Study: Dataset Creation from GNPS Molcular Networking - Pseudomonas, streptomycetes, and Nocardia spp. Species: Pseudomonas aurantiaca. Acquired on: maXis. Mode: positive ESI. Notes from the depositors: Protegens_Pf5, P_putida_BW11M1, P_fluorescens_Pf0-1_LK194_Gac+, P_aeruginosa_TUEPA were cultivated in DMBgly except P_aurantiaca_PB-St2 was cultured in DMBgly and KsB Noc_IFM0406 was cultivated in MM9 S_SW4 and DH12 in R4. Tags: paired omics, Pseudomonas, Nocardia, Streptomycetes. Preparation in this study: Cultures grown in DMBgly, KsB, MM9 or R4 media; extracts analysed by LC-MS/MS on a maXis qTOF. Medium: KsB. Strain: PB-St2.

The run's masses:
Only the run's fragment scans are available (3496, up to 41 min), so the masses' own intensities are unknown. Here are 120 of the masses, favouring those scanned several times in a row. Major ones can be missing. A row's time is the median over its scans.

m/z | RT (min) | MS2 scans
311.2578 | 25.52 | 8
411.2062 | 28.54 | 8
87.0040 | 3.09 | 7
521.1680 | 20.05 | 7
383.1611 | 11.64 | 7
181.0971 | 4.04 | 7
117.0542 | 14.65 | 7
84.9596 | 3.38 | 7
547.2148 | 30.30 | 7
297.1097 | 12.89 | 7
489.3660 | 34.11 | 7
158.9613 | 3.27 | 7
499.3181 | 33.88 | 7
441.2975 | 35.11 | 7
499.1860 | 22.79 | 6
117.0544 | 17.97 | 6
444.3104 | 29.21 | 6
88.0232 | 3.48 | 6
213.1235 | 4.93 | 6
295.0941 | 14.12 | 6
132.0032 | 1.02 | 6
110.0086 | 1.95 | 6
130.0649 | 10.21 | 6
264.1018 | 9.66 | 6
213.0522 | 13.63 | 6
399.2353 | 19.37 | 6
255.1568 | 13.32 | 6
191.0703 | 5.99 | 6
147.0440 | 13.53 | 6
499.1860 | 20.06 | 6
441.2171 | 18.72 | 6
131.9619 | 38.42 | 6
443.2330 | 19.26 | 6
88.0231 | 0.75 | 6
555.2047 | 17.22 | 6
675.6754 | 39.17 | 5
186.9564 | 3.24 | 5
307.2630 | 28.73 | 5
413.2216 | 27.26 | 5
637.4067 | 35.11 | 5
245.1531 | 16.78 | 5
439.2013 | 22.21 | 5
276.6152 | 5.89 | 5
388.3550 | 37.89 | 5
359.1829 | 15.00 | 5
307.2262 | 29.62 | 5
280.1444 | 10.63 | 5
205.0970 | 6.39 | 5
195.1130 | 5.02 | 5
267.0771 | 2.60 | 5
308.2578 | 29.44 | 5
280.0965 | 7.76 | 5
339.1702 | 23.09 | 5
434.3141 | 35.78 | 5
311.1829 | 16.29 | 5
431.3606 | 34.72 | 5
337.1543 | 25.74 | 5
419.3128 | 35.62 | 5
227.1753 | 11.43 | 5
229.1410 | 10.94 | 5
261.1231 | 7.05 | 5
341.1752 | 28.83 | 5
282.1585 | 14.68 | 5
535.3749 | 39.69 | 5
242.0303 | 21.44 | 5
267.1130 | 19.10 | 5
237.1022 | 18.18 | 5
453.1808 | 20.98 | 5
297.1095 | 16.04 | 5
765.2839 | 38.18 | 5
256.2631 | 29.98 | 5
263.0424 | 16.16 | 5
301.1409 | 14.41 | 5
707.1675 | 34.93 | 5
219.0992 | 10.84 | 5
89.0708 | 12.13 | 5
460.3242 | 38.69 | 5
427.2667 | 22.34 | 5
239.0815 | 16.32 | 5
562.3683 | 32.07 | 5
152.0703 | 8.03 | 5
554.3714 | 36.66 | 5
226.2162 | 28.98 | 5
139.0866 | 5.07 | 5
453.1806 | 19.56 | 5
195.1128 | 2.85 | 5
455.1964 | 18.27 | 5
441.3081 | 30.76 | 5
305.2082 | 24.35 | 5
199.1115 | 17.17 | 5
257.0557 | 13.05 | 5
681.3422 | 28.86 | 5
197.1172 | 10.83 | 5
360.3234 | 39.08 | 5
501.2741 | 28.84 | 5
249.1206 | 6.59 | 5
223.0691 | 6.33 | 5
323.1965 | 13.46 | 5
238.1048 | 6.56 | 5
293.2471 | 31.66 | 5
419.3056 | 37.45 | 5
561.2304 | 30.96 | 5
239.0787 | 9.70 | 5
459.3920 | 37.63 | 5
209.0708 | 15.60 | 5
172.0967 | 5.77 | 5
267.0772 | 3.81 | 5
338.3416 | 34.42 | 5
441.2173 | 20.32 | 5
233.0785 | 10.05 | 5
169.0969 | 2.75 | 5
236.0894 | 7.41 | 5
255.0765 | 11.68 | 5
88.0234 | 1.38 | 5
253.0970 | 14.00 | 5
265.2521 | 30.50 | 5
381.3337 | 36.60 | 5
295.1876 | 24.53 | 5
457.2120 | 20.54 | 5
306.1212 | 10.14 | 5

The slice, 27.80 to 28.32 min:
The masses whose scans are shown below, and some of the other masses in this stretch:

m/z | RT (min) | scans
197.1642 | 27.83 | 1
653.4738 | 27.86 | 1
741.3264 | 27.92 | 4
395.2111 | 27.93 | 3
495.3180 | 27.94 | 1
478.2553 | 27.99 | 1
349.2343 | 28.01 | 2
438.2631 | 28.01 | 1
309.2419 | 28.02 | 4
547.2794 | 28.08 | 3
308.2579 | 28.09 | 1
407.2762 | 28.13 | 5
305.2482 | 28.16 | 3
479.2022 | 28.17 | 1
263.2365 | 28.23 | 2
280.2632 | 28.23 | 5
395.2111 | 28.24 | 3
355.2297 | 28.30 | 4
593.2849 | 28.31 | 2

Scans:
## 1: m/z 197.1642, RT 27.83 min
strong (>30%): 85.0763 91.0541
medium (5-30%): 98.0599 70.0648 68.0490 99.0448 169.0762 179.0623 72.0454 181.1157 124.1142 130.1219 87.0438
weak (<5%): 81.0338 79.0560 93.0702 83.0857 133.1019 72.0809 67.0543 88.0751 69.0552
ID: Ion formula probably C11H21N2O+. Estimated probability 0.83.
Fragment ions: 68.0490 = C4H6N+; 70.0648 = C4H8N+; 72.0454 = C3H6NO+; 72.0809 = C4H10N+; 81.0338 = C5H5O+; 83.0857 = C6H11+; 85.0763 = C4H9N2+; 91.0541 = C7H7+; 93.0702 = C7H9+; 98.0599 = C5H8NO+ (loss of C6H13N); 133.1019 = C10H13+

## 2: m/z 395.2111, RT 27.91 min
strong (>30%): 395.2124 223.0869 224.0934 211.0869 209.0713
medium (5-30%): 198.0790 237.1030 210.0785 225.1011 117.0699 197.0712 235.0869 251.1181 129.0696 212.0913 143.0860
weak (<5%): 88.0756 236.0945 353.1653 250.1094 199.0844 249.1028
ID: Low-mass fragments fit 143.0860 C11H11+, 129.0696 C10H9+, 117.0699 C9H9+, 88.0756 C4H10NO+. Formula candidates: C19H31N4O3S+, score 0.10.

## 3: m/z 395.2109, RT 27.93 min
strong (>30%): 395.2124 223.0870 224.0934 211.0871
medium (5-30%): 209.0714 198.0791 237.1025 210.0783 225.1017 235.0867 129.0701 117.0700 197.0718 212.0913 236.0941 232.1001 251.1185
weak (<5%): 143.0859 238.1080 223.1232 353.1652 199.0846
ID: Low-mass fragments fit 129.0701 C10H9+, 117.0700 C9H9+. Formula candidates: C19H31N4O3S+, score 0.17.

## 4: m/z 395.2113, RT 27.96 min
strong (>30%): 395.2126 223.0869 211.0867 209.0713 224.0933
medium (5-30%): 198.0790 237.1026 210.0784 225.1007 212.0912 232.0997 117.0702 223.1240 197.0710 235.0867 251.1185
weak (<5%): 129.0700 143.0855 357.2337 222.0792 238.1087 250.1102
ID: Formula candidates: C27H27N2O+, score 0.58. The first would be C27H26N2O as [M+H]+. Assuming C27H27N2O+: fragments: 251.1185 C16H15N2O+, 237.1026 C15H13N2O+, 235.0867 C15H11N2O+, 223.1240 C15H15N2+, 223.0869 C14H11N2O+, 211.0867 C13H11N2O+, 209.0713 C13H9N2O+, 197.0710 C12H9N2O+, 143.0855 C11H11+, 129.0700 C10H9+, 117.0702 C9H9+.

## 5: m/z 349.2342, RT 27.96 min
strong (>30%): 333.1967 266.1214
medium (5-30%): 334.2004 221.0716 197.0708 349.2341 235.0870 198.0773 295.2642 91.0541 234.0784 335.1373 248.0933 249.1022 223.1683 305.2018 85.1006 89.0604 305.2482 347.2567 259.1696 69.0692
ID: Low-mass fragments fit 91.0541 C7H7+, 89.0604 C4H9O2+.

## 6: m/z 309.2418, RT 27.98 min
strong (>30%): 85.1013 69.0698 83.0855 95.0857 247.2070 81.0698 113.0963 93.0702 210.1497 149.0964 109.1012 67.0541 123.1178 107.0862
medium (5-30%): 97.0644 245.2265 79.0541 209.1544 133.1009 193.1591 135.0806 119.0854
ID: Composition C19H33O3+; not identified further. Estimated probability 1.00.
Fragment ions: 67.0541 = C5H7+; 69.0698 = C5H9+; 79.0541 = C6H7+; 81.0698 = C6H9+; 83.0855 = C6H11+; 85.1013 = C6H13+; 93.0702 = C7H9+; 95.0857 = C7H11+; 97.0644 = C6H9O+; 107.0862 = C8H11+; 109.1012 = C8H13+; 113.0963 = C7H13O+; 119.0854 = C9H11+; 123.1178 = C9H15+; 133.1009 = C10H13+; 135.0806 = C9H11O+; 149.0964 = C10H13O+; 193.1591 = C13H21O+; 209.1544 = C13H21O2+; 245.2265 = C18H29+ (loss of CH2O2 + H2O); 247.2070 = C17H27O+ (loss of C2H6O2)

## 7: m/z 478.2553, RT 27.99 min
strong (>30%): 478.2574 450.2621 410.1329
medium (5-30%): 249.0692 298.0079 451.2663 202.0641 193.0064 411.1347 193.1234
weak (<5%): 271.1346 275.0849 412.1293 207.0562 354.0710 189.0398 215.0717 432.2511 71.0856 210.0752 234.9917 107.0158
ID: Neutral losses: CO to 450.2621. Low-mass fragments fit 71.0856 C5H11+.

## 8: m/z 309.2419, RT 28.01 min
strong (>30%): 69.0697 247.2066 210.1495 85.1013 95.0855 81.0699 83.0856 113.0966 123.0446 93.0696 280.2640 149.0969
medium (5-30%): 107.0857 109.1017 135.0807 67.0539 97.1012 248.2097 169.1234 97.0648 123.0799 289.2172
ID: Likely formula C19H32O3 ([M+H]+, ion C19H33O3+). Estimated probability 0.80.
Fragment ions: 67.0539 = C5H7+; 69.0697 = C5H9+; 81.0699 = C6H9+; 83.0856 = C6H11+; 85.1013 = C6H13+; 93.0696 = C7H9+; 95.0855 = C7H11+; 97.0648 = C6H9O+; 97.1012 = C7H13+; 107.0857 = C8H11+; 109.1017 = C8H13+; 113.0966 = C7H13O+; 123.0446 = C7H7O2+; 123.0799 = C8H11O+; 135.0807 = C9H11O+; 149.0969 = C10H13O+; 169.1234 = C10H17O2+; 247.2066 = C17H27O+ (loss of C2H6O2)

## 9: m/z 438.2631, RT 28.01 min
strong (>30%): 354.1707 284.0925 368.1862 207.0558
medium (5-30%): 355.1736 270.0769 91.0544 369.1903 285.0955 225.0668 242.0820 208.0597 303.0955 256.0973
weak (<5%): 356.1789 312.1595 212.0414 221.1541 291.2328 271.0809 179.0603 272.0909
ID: Ion formula probably C27H36NO4+. Estimated probability 0.86.
Fragment ions: 91.0544 = C7H7+; 242.0820 = C14H12NO3+; 256.0973 = C15H14NO3+; 270.0769 = C15H12NO4+; 284.0925 = C16H14NO4+; 312.1595 = C19H22NO3+; 354.1707 = C21H24NO4+ (loss of C6H12); 368.1862 = C22H26NO4+ (loss of C5H10)

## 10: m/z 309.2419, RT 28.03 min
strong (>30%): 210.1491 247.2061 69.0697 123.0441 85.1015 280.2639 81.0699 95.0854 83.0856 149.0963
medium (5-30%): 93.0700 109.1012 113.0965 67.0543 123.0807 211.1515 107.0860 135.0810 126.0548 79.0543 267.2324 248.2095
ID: Likely formula C19H32O3 ([M+H]+, ion C19H33O3+). Estimated probability 0.80.
Fragment ions: 67.0543 = C5H7+; 69.0697 = C5H9+; 79.0543 = C6H7+; 81.0699 = C6H9+; 83.0856 = C6H11+; 85.1015 = C6H13+; 93.0700 = C7H9+; 95.0854 = C7H11+; 107.0860 = C8H11+; 109.1012 = C8H13+; 113.0965 = C7H13O+; 123.0441 = C7H7O2+; 123.0807 = C8H11O+; 135.0810 = C9H11O+; 149.0963 = C10H13O+; 247.2061 = C17H27O+ (loss of C2H6O2); 267.2324 = C17H31O2+ (loss of C2H2O)

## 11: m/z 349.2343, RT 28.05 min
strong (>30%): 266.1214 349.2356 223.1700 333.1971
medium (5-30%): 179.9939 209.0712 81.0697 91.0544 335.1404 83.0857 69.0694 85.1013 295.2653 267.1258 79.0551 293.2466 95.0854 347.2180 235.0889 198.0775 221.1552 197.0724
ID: Low-mass fragments fit 95.0854 C7H11+, 91.0544 C7H7+, 85.1013 C6H13+, 83.0857 C6H11+, 81.0697 C6H9+. Often a marker: 91.0544 (benzyl or tropylium); isomers are possible.

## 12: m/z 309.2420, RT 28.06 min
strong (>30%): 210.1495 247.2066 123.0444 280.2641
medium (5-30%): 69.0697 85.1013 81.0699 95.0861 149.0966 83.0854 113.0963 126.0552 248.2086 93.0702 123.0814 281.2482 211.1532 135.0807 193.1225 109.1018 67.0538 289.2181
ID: Likely formula C19H32O3 ([M+H]+, ion C19H33O3+). Estimated probability 0.80.
Fragment ions: 67.0538 = C5H7+; 69.0697 = C5H9+; 81.0699 = C6H9+; 83.0854 = C6H11+; 85.1013 = C6H13+; 93.0702 = C7H9+; 95.0861 = C7H11+; 109.1018 = C8H13+; 113.0963 = C7H13O+; 123.0444 = C7H7O2+; 123.0814 = C8H11O+; 135.0807 = C9H11O+; 149.0966 = C10H13O+; 193.1225 = C12H17O2+; 247.2066 = C17H27O+ (loss of C2H6O2); 281.2482 = C18H33O2+ (loss of CO)

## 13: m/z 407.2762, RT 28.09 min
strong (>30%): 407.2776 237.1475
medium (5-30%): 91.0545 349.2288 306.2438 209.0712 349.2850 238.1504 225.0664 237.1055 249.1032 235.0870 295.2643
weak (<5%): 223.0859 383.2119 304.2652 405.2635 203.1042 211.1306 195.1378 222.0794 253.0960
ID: Low-mass fragments fit 91.0545 C7H7+. Often a marker: 91.0545 (benzyl or tropylium); isomers are possible.

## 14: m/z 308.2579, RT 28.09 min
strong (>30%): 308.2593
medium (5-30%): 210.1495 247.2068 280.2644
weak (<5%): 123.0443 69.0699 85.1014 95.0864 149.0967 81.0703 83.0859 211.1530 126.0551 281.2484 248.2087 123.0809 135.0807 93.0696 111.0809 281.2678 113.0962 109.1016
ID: Likely formula C19H33NO2 ([M+H]+, ion C19H34NO2+). Estimated probability 0.78.
Fragment ions: 69.0699 = C5H9+; 81.0703 = C6H9+; 83.0859 = C6H11+; 85.1014 = C6H13+; 93.0696 = C7H9+; 95.0864 = C7H11+; 109.1016 = C8H13+; 111.0809 = C7H11O+; 113.0962 = C7H13O+; 123.0443 = C7H7O2+; 123.0809 = C8H11O+; 126.0551 = C6H8NO2+; 135.0807 = C9H11O+; 149.0967 = C10H13O+; 210.1495 = C12H20NO2+ (loss of C7H14); 247.2068 = C17H27O+ (loss of C2H7NO); 280.2644 = C18H34NO+ (loss of CO); 281.2484 = C18H33O2+ (loss of HCN); 308.2593 = precursor

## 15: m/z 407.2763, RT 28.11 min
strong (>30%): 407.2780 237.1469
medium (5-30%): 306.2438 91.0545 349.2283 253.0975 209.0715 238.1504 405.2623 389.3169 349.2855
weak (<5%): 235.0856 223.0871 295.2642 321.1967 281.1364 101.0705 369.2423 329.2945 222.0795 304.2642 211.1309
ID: Low-mass fragments fit 91.0545 C7H7+. Often a marker: 91.0545 (benzyl or tropylium); isomers are possible.

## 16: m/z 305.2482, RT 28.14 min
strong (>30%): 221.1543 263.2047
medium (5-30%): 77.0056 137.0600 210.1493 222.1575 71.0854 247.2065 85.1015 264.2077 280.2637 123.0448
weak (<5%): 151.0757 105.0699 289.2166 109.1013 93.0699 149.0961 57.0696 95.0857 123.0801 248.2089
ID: Ion formula probably C20H33O2+. Estimated probability 0.82.
Fragment ions: 71.0854 = C5H11+; 85.1015 = C6H13+; 123.0448 = C7H7O2+; 137.0600 = C8H9O2+; 151.0757 = C9H11O2+; 221.1543 = C14H21O2+ (loss of C6H12); 247.2065 = C17H27O+ (loss of C3H6O)

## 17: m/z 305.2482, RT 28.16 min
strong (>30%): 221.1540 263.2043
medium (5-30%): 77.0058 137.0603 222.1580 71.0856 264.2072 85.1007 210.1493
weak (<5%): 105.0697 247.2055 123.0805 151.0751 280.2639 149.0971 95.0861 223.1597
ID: Composition C20H33O2+; not identified further. Estimated probability 0.98.
Fragment ions: 71.0856 = C5H11+; 85.1007 = C6H13+; 137.0603 = C8H9O2+; 221.1540 = C14H21O2+ (loss of C6H12)

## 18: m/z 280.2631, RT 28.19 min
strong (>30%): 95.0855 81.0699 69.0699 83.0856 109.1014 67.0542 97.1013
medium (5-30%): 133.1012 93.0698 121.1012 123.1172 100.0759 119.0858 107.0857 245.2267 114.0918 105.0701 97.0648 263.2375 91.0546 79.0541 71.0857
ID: Tentatively the lipid FA 18:2 amide (C18H33NO, [M+H]+). Estimated probability 0.65.
Fragment ions: 67.0542 = C5H7+; 69.0699 = C5H9+; 71.0857 = C5H11+; 79.0541 = C6H7+; 81.0699 = C6H9+; 83.0856 = C6H11+; 91.0546 = C7H7+; 93.0698 = C7H9+; 95.0855 = C7H11+; 97.0648 = C6H9O+; 97.1013 = C7H13+; 100.0759 = C5H10NO+; 105.0701 = C8H9+; 107.0857 = C8H11+; 109.1014 = C8H13+; 114.0918 = C6H12NO+; 119.0858 = C9H11+; 121.1012 = C9H13+; 123.1172 = C9H15+; 133.1012 = C10H13+; 245.2267 = C18H29+ (loss of H2O + NH3); 263.2375 = C18H31O+ (loss of NH3)

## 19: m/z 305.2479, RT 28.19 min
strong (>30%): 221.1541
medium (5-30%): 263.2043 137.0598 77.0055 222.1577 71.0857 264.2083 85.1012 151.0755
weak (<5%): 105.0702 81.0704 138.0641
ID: Composition C20H33O2+; not identified further. Estimated probability 0.98.
Fragment ions: 71.0857 = C5H11+; 85.1012 = C6H13+; 105.0702 = C8H9+; 137.0598 = C8H9O2+; 151.0755 = C9H11O2+; 221.1541 = C14H21O2+ (loss of C6H12)

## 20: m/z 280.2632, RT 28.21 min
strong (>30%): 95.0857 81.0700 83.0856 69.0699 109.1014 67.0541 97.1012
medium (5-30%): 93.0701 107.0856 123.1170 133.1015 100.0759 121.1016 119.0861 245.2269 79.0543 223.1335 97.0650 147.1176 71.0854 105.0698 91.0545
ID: Tentatively the lipid FA 18:2 amide (C18H33NO, [M+H]+). Estimated probability 0.66.
Fragment ions: 67.0541 = C5H7+; 69.0699 = C5H9+; 71.0854 = C5H11+; 79.0543 = C6H7+; 81.0700 = C6H9+; 83.0856 = C6H11+; 91.0545 = C7H7+; 93.0701 = C7H9+; 95.0857 = C7H11+; 97.0650 = C6H9O+; 97.1012 = C7H13+; 100.0759 = C5H10NO+; 105.0698 = C8H9+; 107.0856 = C8H11+; 109.1014 = C8H13+; 119.0861 = C9H11+; 121.1016 = C9H13+; 123.1170 = C9H15+; 133.1015 = C10H13+; 147.1176 = C11H15+; 245.2269 = C18H29+ (loss of H2O + NH3)

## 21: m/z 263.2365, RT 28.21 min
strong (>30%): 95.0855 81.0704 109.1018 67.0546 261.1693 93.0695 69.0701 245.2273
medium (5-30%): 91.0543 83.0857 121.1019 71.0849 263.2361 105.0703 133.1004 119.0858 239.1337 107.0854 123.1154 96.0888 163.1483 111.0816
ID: Appears at about the same time as scan 18, and the two masses fit one molecule, C18H33NO, as [M+H]+ there and [M+H-NH3]+ here. So this ion is probably C18H31O+.
Fragment ions: 67.0546 = C5H7+; 69.0701 = C5H9+; 71.0849 = C5H11+; 81.0704 = C6H9+; 83.0857 = C6H11+; 91.0543 = C7H7+; 93.0695 = C7H9+; 95.0855 = C7H11+; 105.0703 = C8H9+; 107.0854 = C8H11+; 109.1018 = C8H13+; 111.0816 = C7H11O+; 119.0858 = C9H11+; 121.1019 = C9H13+; 163.1483 = C12H19+; 245.2273 = C18H29+ (loss of H2O); 263.2361 = precursor

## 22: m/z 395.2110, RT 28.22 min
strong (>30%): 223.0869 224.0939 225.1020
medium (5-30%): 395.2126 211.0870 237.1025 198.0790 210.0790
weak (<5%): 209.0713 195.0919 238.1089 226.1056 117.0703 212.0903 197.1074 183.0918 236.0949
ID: Formula candidates: C19H31N4O3S+, score 0.14.

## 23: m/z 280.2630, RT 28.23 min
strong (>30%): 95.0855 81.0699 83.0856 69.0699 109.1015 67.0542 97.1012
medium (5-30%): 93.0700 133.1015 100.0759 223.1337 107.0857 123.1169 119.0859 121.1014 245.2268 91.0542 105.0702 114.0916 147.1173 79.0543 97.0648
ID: Tentatively the lipid FA 18:2 amide (C18H33NO, [M+H]+). Estimated probability 0.66.
Fragment ions: 67.0542 = C5H7+; 69.0699 = C5H9+; 79.0543 = C6H7+; 81.0699 = C6H9+; 83.0856 = C6H11+; 91.0542 = C7H7+; 93.0700 = C7H9+; 95.0855 = C7H11+; 97.0648 = C6H9O+; 97.1012 = C7H13+; 100.0759 = C5H10NO+; 105.0702 = C8H9+; 107.0857 = C8H11+; 109.1015 = C8H13+; 114.0916 = C6H12NO+; 119.0859 = C9H11+; 121.1014 = C9H13+; 123.1169 = C9H15+; 133.1015 = C10H13+; 147.1173 = C11H15+; 245.2268 = C18H29+ (loss of H2O + NH3)

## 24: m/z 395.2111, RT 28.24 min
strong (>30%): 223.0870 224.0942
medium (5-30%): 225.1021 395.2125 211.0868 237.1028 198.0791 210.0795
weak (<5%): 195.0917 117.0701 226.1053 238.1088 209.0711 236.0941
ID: Formula candidates: C27H27N2O+, score 0.69. The first would be C27H26N2O as [M+H]+. Assuming C27H27N2O+: fragments: 237.1028 C15H13N2O+, 225.1021 C14H13N2O+, 223.0870 C14H11N2O+, 211.0868 C13H11N2O+, 195.0917 C13H11N2+.

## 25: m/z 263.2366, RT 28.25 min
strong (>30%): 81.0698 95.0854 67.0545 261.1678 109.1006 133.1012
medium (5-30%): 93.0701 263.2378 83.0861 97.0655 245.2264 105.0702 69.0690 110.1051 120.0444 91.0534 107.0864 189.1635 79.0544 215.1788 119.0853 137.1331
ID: Elutes with scan 18, and together they fit one molecule, C18H33NO, as [M+H]+ there and [M+H-NH3]+ here. So this ion is probably C18H31O+.
Fragment ions: 67.0545 = C5H7+; 79.0544 = C6H7+; 81.0698 = C6H9+; 83.0861 = C6H11+; 93.0701 = C7H9+; 95.0854 = C7H11+; 97.0655 = C6H9O+; 105.0702 = C8H9+; 107.0864 = C8H11+; 109.1006 = C8H13+; 119.0853 = C9H11+; 133.1012 = C10H13+; 137.1331 = C10H17+; 189.1635 = C14H21+ (loss of C4H10O); 245.2264 = C18H29+ (loss of H2O); 263.2378 = precursor

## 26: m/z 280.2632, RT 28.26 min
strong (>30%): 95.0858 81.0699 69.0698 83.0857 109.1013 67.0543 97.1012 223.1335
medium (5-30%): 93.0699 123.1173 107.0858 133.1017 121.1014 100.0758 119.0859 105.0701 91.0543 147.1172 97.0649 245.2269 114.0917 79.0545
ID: Tentatively the lipid FA 18:2 amide (C18H33NO, [M+H]+). Estimated probability 0.65.
Fragment ions: 67.0543 = C5H7+; 69.0698 = C5H9+; 79.0545 = C6H7+; 81.0699 = C6H9+; 83.0857 = C6H11+; 91.0543 = C7H7+; 93.0699 = C7H9+; 95.0858 = C7H11+; 97.0649 = C6H9O+; 97.1012 = C7H13+; 100.0758 = C5H10NO+; 105.0701 = C8H9+; 107.0858 = C8H11+; 109.1013 = C8H13+; 114.0917 = C6H12NO+; 119.0859 = C9H11+; 121.1014 = C9H13+; 123.1173 = C9H15+; 133.1017 = C10H13+; 147.1172 = C11H15+; 245.2269 = C18H29+ (loss of H2O + NH3)

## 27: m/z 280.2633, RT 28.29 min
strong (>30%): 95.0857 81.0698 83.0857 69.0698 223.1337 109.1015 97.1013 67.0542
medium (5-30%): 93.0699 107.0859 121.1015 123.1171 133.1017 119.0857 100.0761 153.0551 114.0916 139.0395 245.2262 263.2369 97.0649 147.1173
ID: Tentatively the lipid FA 18:2 amide (C18H33NO, [M+H]+). Estimated probability 0.65.
Fragment ions: 67.0542 = C5H7+; 69.0698 = C5H9+; 81.0698 = C6H9+; 83.0857 = C6H11+; 93.0699 = C7H9+; 95.0857 = C7H11+; 97.0649 = C6H9O+; 97.1013 = C7H13+; 100.0761 = C5H10NO+; 107.0859 = C8H11+; 109.1015 = C8H13+; 114.0916 = C6H12NO+; 119.0857 = C9H11+; 121.1015 = C9H13+; 123.1171 = C9H15+; 133.1017 = C10H13+; 147.1173 = C11H15+; 245.2262 = C18H29+ (loss of H2O + NH3); 263.2369 = C18H31O+ (loss of NH3)

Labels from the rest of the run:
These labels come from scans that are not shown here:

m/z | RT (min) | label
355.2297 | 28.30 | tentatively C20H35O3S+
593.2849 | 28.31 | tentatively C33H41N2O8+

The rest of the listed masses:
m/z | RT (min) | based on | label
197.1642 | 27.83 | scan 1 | tentatively C11H21N2O+
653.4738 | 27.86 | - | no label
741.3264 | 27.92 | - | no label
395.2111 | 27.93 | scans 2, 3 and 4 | no label
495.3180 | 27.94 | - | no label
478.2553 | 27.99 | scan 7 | no label
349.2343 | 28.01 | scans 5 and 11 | no label
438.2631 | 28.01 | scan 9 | tentatively C27H36NO4+
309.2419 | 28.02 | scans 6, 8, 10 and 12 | probably C19H32O3 [M+H]+
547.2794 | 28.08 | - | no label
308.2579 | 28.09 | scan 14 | probably C19H33NO2 [M+H]+
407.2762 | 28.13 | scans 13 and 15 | no label
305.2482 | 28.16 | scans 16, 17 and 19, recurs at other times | tentatively C20H33O2+ (perhaps background, or a peak's tail)
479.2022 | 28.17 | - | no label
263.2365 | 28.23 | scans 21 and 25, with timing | probably [M+H-NH3]+ of the molecule that gives 280.2632 (tentatively FA 18:2 amide)
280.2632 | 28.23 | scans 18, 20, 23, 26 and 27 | tentatively FA 18:2 amide, C18H33NO [M+H]+
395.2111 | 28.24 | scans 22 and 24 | no label

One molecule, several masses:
- At 28.23 min, 2 masses probably come from one molecule, tentatively FA 18:2 amide (C18H33NO): 280.2632 [M+H]+ and 263.2365 [M+H-NH3]+.